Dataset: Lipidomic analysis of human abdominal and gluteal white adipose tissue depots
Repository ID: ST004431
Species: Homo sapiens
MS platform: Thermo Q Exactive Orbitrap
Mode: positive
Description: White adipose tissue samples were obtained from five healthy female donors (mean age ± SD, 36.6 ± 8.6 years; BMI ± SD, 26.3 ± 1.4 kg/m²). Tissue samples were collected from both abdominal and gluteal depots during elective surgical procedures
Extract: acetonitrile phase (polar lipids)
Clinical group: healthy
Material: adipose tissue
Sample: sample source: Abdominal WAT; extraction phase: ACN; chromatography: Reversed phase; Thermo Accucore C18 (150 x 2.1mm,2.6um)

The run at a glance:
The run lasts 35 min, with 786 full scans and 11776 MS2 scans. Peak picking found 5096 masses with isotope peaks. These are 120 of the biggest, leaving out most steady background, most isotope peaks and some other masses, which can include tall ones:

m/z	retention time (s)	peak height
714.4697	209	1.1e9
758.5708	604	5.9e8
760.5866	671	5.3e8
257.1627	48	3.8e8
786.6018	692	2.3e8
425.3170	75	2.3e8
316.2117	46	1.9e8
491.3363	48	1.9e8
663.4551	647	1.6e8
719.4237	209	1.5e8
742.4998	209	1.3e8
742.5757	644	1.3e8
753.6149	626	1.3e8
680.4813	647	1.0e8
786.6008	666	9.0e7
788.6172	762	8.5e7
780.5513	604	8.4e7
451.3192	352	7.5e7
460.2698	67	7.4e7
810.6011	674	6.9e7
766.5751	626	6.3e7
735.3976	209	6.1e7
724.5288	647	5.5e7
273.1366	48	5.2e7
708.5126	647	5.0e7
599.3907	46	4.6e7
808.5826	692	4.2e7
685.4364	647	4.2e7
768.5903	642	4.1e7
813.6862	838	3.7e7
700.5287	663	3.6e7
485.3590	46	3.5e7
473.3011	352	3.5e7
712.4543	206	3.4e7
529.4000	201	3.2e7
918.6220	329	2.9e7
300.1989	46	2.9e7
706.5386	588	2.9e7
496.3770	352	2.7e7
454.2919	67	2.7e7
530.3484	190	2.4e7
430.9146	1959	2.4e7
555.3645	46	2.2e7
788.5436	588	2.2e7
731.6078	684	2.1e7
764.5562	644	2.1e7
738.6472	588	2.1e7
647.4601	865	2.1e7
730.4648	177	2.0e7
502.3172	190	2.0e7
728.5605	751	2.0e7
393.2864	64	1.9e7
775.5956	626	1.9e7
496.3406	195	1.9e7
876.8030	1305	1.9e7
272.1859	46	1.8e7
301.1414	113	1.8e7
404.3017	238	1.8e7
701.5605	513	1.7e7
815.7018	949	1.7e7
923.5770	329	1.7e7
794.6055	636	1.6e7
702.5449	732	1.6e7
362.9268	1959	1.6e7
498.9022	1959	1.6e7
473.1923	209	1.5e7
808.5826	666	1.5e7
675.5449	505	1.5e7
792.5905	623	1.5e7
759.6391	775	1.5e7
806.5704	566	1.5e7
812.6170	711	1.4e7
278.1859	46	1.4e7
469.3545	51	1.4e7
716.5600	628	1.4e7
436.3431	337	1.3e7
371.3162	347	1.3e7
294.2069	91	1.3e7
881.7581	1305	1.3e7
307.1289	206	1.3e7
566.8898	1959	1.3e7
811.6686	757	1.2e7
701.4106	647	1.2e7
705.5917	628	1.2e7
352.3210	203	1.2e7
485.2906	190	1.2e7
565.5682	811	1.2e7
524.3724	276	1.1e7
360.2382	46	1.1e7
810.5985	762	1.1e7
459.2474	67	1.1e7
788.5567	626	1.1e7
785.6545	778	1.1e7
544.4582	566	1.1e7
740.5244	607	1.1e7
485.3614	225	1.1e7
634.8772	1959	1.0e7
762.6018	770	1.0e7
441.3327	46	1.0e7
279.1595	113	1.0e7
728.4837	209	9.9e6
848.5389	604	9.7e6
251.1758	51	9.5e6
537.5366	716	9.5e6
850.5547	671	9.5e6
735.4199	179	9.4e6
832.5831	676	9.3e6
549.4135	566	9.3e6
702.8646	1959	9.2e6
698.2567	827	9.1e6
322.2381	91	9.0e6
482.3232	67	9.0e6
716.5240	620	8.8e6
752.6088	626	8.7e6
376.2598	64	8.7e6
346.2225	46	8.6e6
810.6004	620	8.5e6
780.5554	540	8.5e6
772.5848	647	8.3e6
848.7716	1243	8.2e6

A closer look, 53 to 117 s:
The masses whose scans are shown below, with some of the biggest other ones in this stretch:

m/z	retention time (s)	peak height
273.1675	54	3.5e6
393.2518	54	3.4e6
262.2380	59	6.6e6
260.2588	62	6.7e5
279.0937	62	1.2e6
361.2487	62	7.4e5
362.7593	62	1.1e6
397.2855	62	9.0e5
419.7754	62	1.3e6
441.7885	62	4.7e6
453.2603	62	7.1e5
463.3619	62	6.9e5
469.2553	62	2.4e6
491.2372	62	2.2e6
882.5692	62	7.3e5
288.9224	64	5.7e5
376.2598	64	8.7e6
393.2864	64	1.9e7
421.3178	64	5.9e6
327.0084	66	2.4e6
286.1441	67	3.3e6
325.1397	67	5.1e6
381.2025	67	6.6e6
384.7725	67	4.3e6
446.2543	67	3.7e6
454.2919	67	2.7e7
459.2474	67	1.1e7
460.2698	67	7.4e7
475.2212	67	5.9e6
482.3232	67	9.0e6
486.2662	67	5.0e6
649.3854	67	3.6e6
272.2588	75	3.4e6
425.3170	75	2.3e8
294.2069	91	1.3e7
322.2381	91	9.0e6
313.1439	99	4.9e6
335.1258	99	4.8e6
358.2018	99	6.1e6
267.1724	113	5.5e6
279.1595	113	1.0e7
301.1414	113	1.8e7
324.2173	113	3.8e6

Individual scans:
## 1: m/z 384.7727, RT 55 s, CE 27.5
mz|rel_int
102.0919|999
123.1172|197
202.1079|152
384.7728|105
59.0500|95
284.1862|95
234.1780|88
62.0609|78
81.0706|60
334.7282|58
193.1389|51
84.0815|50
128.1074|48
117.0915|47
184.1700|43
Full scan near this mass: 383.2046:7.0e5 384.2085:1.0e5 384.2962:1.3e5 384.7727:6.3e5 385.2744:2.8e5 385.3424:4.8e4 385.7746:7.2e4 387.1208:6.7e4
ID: Low-mass fragments fit 123.1172 C9H15+, 102.0919 C5H12NO+, 81.0706 C6H9+.

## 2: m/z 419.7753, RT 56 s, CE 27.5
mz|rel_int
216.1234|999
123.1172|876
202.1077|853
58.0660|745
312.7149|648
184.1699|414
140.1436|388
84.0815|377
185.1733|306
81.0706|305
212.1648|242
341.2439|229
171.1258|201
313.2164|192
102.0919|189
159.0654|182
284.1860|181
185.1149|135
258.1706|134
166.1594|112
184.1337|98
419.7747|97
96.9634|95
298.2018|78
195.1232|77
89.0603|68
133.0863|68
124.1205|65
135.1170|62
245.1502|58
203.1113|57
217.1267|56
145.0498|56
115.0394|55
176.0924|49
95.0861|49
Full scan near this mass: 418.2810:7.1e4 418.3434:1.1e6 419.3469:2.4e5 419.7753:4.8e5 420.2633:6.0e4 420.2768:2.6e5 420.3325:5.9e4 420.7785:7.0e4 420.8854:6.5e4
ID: Likely multiply charged ion. Another ion of the same compound would help confirm this. (p = 0.90)

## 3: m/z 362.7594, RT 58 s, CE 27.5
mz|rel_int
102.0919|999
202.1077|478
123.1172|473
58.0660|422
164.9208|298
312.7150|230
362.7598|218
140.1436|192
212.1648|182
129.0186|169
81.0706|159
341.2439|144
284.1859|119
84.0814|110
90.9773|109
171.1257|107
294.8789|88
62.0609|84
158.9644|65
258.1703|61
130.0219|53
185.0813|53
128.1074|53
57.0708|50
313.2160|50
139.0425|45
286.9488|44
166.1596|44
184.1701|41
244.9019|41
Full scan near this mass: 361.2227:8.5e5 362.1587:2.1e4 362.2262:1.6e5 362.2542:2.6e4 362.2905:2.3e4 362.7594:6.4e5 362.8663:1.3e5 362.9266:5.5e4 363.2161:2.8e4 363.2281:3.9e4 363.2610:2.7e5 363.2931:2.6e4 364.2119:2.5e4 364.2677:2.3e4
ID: Likely multiply charged ion. Another ion of the same compound would help confirm this. (p = 0.90)

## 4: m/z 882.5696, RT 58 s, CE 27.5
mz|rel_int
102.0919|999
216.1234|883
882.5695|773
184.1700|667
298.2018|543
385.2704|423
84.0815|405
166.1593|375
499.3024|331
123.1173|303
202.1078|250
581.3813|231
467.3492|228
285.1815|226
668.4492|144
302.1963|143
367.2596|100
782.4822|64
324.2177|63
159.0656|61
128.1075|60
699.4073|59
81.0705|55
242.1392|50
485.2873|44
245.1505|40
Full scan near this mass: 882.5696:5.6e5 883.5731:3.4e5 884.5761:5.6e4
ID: Low-mass fragments fit 166.1593 C11H20N+, 159.0656 C7H11O4+, 128.1075 C7H14NO+, 123.1173 C9H15+, 102.0919 C5H12NO+, 84.0815 C5H10N+, 81.0705 C6H9+. Possible markers: 84.0815 (lysine or pipecolate immonium).

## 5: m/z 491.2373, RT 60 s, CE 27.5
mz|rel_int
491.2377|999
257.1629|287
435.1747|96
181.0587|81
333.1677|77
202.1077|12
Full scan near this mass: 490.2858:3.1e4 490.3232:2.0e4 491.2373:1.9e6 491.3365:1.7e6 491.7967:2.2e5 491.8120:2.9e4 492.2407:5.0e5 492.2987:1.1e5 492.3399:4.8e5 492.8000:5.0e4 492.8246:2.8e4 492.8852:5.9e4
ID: Neutral losses: C4H8 to 435.1747. Tentative formulas, best first: C23H36N2NaO8+, score 0.81. If right, neutral C23H36N2O8, [M+Na]+. If C23H36N2NaO8+: assigned ions: 435.1747 C19H28N2NaO8+, 333.1677 C17H26NaO5+, 257.1629 C14H22N2NaO+, 202.1077 C9H16NO4+, 181.0587 C6H10N2NaO3+.

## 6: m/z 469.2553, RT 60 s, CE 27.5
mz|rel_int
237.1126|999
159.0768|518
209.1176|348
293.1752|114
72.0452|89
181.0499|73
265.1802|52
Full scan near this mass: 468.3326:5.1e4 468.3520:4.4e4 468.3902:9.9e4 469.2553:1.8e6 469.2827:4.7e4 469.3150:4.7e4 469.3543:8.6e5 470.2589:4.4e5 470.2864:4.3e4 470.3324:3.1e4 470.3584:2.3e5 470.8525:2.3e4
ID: Tentative formulas, best first: C23H37N2O8+, score 0.83. If right, neutral C23H36N2O8, [M+H]+. If C23H37N2O8+: fragments: 293.1752 C17H25O4+, 265.1802 C16H25O3+, 237.1126 C13H17O4+, 209.1176 C12H17O3+, 181.0499 C9H9O4+, 159.0768 C6H11N2O3+, 72.0452 C3H6NO+.

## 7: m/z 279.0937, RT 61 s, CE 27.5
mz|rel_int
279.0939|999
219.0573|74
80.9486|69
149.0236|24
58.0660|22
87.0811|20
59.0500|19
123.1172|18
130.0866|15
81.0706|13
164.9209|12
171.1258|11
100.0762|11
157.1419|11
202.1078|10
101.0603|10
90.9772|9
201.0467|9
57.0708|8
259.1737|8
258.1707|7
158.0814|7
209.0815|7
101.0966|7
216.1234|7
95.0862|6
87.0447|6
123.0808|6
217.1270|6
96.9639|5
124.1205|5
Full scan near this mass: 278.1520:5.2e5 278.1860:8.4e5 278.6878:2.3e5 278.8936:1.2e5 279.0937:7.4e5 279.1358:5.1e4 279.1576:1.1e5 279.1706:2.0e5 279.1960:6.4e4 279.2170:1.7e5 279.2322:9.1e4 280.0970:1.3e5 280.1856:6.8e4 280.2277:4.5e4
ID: Ion formula probably C18H16OP+. This scan alone may not settle the call. The spectrum may be mixed.

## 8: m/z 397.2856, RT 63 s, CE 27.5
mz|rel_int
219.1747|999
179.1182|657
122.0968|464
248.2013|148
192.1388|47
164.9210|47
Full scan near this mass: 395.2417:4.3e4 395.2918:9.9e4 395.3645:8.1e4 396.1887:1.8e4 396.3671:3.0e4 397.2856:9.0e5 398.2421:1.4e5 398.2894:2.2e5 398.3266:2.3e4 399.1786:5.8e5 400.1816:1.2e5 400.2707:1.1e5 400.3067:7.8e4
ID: C25H37N2O2+; most likely C25H36N2O2 as [M+H]+. No structure assigned. (p = 0.95).
Annotated peaks:
  248.2013 C16H26NO+
  219.1747 C15H23O+
  192.1388 C12H18NO+
  179.1182 C10H15N2O+
  122.0968 C8H12N+

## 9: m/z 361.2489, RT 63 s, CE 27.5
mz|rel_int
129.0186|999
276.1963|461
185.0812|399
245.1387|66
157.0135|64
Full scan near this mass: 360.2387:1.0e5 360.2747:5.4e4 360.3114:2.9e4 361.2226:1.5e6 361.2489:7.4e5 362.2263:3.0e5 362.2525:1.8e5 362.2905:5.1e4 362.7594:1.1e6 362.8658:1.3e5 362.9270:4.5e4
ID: Low-mass fragments fit 157.0135 C6H5O5+, 129.0186 C5H5O4+. The spectrum may be mixed.

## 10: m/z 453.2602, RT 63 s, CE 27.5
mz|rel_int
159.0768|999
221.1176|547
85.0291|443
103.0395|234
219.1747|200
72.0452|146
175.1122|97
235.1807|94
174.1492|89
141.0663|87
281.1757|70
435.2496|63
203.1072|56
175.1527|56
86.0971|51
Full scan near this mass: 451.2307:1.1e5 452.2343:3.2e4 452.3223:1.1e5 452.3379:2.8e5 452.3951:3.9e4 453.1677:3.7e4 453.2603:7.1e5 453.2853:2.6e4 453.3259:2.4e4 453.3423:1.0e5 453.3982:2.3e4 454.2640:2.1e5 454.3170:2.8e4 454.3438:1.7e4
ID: Tentative formulas, best first: C23H37N2O7+, score 0.85. If right, neutral C23H36N2O7, [M+H]+. If C23H37N2O7+: assigned product ions: 435.2496 C23H35N2O6+, 281.1757 C16H25O4+, 235.1807 C14H23N2O+, 221.1176 C13H17O3+, 219.1747 C15H23O+, 203.1072 C13H15O2+, 175.1122 C12H15O+, 174.1492 C9H20NO2+, 159.0768 C6H11N2O3+, 141.0663 C6H9N2O2+, 103.0395 C4H7O3+, 86.0971 C5H12N+, 85.0291 C4H5O2+, 72.0452 C3H6NO+.

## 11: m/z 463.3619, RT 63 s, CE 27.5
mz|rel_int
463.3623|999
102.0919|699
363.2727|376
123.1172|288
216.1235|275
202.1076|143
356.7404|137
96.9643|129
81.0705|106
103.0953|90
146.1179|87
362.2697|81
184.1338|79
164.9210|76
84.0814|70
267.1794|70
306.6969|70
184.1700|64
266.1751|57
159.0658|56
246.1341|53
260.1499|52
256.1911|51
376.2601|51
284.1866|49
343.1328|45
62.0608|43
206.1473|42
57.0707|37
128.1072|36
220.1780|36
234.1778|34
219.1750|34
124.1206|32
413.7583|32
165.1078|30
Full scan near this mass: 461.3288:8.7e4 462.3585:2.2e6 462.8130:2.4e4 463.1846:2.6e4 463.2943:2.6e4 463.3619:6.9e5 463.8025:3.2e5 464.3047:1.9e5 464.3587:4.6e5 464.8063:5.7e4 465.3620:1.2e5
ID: C28H48NO4+; most likely C28H47NO4 as [M+H]+. No structure assigned. What was isolated is the M+1 isotope of that ion. (p = 0.92)

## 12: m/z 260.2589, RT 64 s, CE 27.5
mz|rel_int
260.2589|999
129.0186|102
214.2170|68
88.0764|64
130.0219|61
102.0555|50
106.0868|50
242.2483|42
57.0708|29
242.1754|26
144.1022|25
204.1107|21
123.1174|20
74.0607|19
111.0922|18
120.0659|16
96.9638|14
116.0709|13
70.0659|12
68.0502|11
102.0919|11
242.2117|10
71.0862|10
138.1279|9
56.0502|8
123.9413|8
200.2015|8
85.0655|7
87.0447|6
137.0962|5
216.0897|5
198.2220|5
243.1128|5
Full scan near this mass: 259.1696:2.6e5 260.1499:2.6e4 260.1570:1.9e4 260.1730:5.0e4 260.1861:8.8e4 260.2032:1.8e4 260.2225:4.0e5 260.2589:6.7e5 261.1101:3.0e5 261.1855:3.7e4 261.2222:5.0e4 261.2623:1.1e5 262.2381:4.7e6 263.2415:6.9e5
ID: Composition C15H34NO2+; not identified further.

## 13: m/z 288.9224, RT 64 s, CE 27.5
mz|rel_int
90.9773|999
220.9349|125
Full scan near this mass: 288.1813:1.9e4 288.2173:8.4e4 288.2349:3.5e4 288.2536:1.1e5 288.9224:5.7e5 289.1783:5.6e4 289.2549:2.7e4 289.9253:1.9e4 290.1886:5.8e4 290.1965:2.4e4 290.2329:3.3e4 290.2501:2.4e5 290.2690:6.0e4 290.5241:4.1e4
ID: Likely inorganic or metal-containing ion. This scan alone may not settle the call. (p = 0.78)

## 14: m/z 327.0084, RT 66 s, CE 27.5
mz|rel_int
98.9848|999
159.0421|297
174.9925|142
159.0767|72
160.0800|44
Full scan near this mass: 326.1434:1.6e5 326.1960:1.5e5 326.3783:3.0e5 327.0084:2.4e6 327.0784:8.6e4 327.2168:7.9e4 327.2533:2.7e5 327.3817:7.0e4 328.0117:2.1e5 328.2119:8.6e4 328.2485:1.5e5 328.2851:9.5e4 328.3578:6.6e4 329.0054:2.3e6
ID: Ion formula probably C9H19Cl3O4P+.

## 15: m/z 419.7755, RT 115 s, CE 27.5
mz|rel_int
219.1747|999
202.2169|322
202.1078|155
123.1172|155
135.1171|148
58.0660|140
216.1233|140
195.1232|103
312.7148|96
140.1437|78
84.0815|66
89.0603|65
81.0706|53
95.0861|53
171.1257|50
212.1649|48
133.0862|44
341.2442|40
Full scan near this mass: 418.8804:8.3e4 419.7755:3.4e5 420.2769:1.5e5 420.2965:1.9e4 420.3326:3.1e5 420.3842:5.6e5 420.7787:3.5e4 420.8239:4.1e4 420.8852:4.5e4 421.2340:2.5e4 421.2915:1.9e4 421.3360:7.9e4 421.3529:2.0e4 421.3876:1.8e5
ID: Low-mass fragments fit 140.1437 C9H18N+, 135.1171 C10H15+, 123.1172 C9H15+, 95.0861 C7H11+, 89.0603 C4H9O2+, 84.0815 C5H10N+, 81.0706 C6H9+.

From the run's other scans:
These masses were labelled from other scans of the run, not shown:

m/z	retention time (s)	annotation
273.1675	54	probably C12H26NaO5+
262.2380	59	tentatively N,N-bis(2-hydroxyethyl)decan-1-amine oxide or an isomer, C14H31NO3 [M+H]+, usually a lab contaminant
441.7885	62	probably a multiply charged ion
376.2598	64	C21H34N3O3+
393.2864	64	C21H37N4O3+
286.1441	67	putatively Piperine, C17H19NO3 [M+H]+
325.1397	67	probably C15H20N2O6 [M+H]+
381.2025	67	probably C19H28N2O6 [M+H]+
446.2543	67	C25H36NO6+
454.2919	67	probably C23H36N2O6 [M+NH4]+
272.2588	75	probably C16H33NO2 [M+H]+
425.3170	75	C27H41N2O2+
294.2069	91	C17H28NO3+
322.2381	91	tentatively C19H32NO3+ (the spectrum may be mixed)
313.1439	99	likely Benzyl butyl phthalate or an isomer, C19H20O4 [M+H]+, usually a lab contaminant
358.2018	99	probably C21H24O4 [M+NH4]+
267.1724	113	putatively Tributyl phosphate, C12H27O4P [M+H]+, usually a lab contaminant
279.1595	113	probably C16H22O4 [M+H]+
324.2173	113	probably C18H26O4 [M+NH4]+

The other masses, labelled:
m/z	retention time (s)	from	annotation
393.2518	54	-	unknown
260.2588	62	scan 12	probably C15H34NO2+
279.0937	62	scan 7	tentatively C18H16OP+ (the spectrum may be mixed)
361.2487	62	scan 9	unknown
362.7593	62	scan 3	probably a multiply charged ion
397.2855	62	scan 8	probably C25H36N2O2 [M+H]+
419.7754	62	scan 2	probably a multiply charged ion
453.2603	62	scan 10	unknown
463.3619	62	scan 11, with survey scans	probably an isotope peak of 462.3584
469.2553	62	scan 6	unknown
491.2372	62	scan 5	unknown
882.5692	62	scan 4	unknown
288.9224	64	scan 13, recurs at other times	probably an inorganic or metal-containing ion (perhaps background, or a peak's tail)
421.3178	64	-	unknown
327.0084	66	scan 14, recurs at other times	tentatively C9H19Cl3O4P+ (perhaps background, or a peak's tail)
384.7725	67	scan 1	unknown
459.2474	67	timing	probably [M+Na]+ of the molecule that gives 454.2919 (C23H36N2O6)
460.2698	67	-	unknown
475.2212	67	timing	probably [M+K]+ of the molecule that gives 454.2919 (C23H36N2O6)
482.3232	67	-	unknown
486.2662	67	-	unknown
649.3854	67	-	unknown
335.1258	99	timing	probably [M+Na]+ of the molecule that gives 313.1439 (likely Benzyl butyl phthalate or an isomer), usually a lab contaminant
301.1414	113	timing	probably [M+Na]+ of the molecule that gives 279.1595 (C16H22O4)

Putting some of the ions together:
- At 67 s, 3 masses probably come from one molecule, C23H36N2O6: 454.2919 [M+NH4]+, 459.2474 [M+Na]+ and 475.2212 [M+K]+.
- At 99 s, 2 masses probably come from one molecule, likely Benzyl butyl phthalate or an isomer (C19H20O4), usually a lab contaminant: 313.1439 [M+H]+ and 335.1258 [M+Na]+.
- At 113 s, 2 masses probably come from one molecule, C16H22O4: 279.1595 [M+H]+ and 301.1414 [M+Na]+.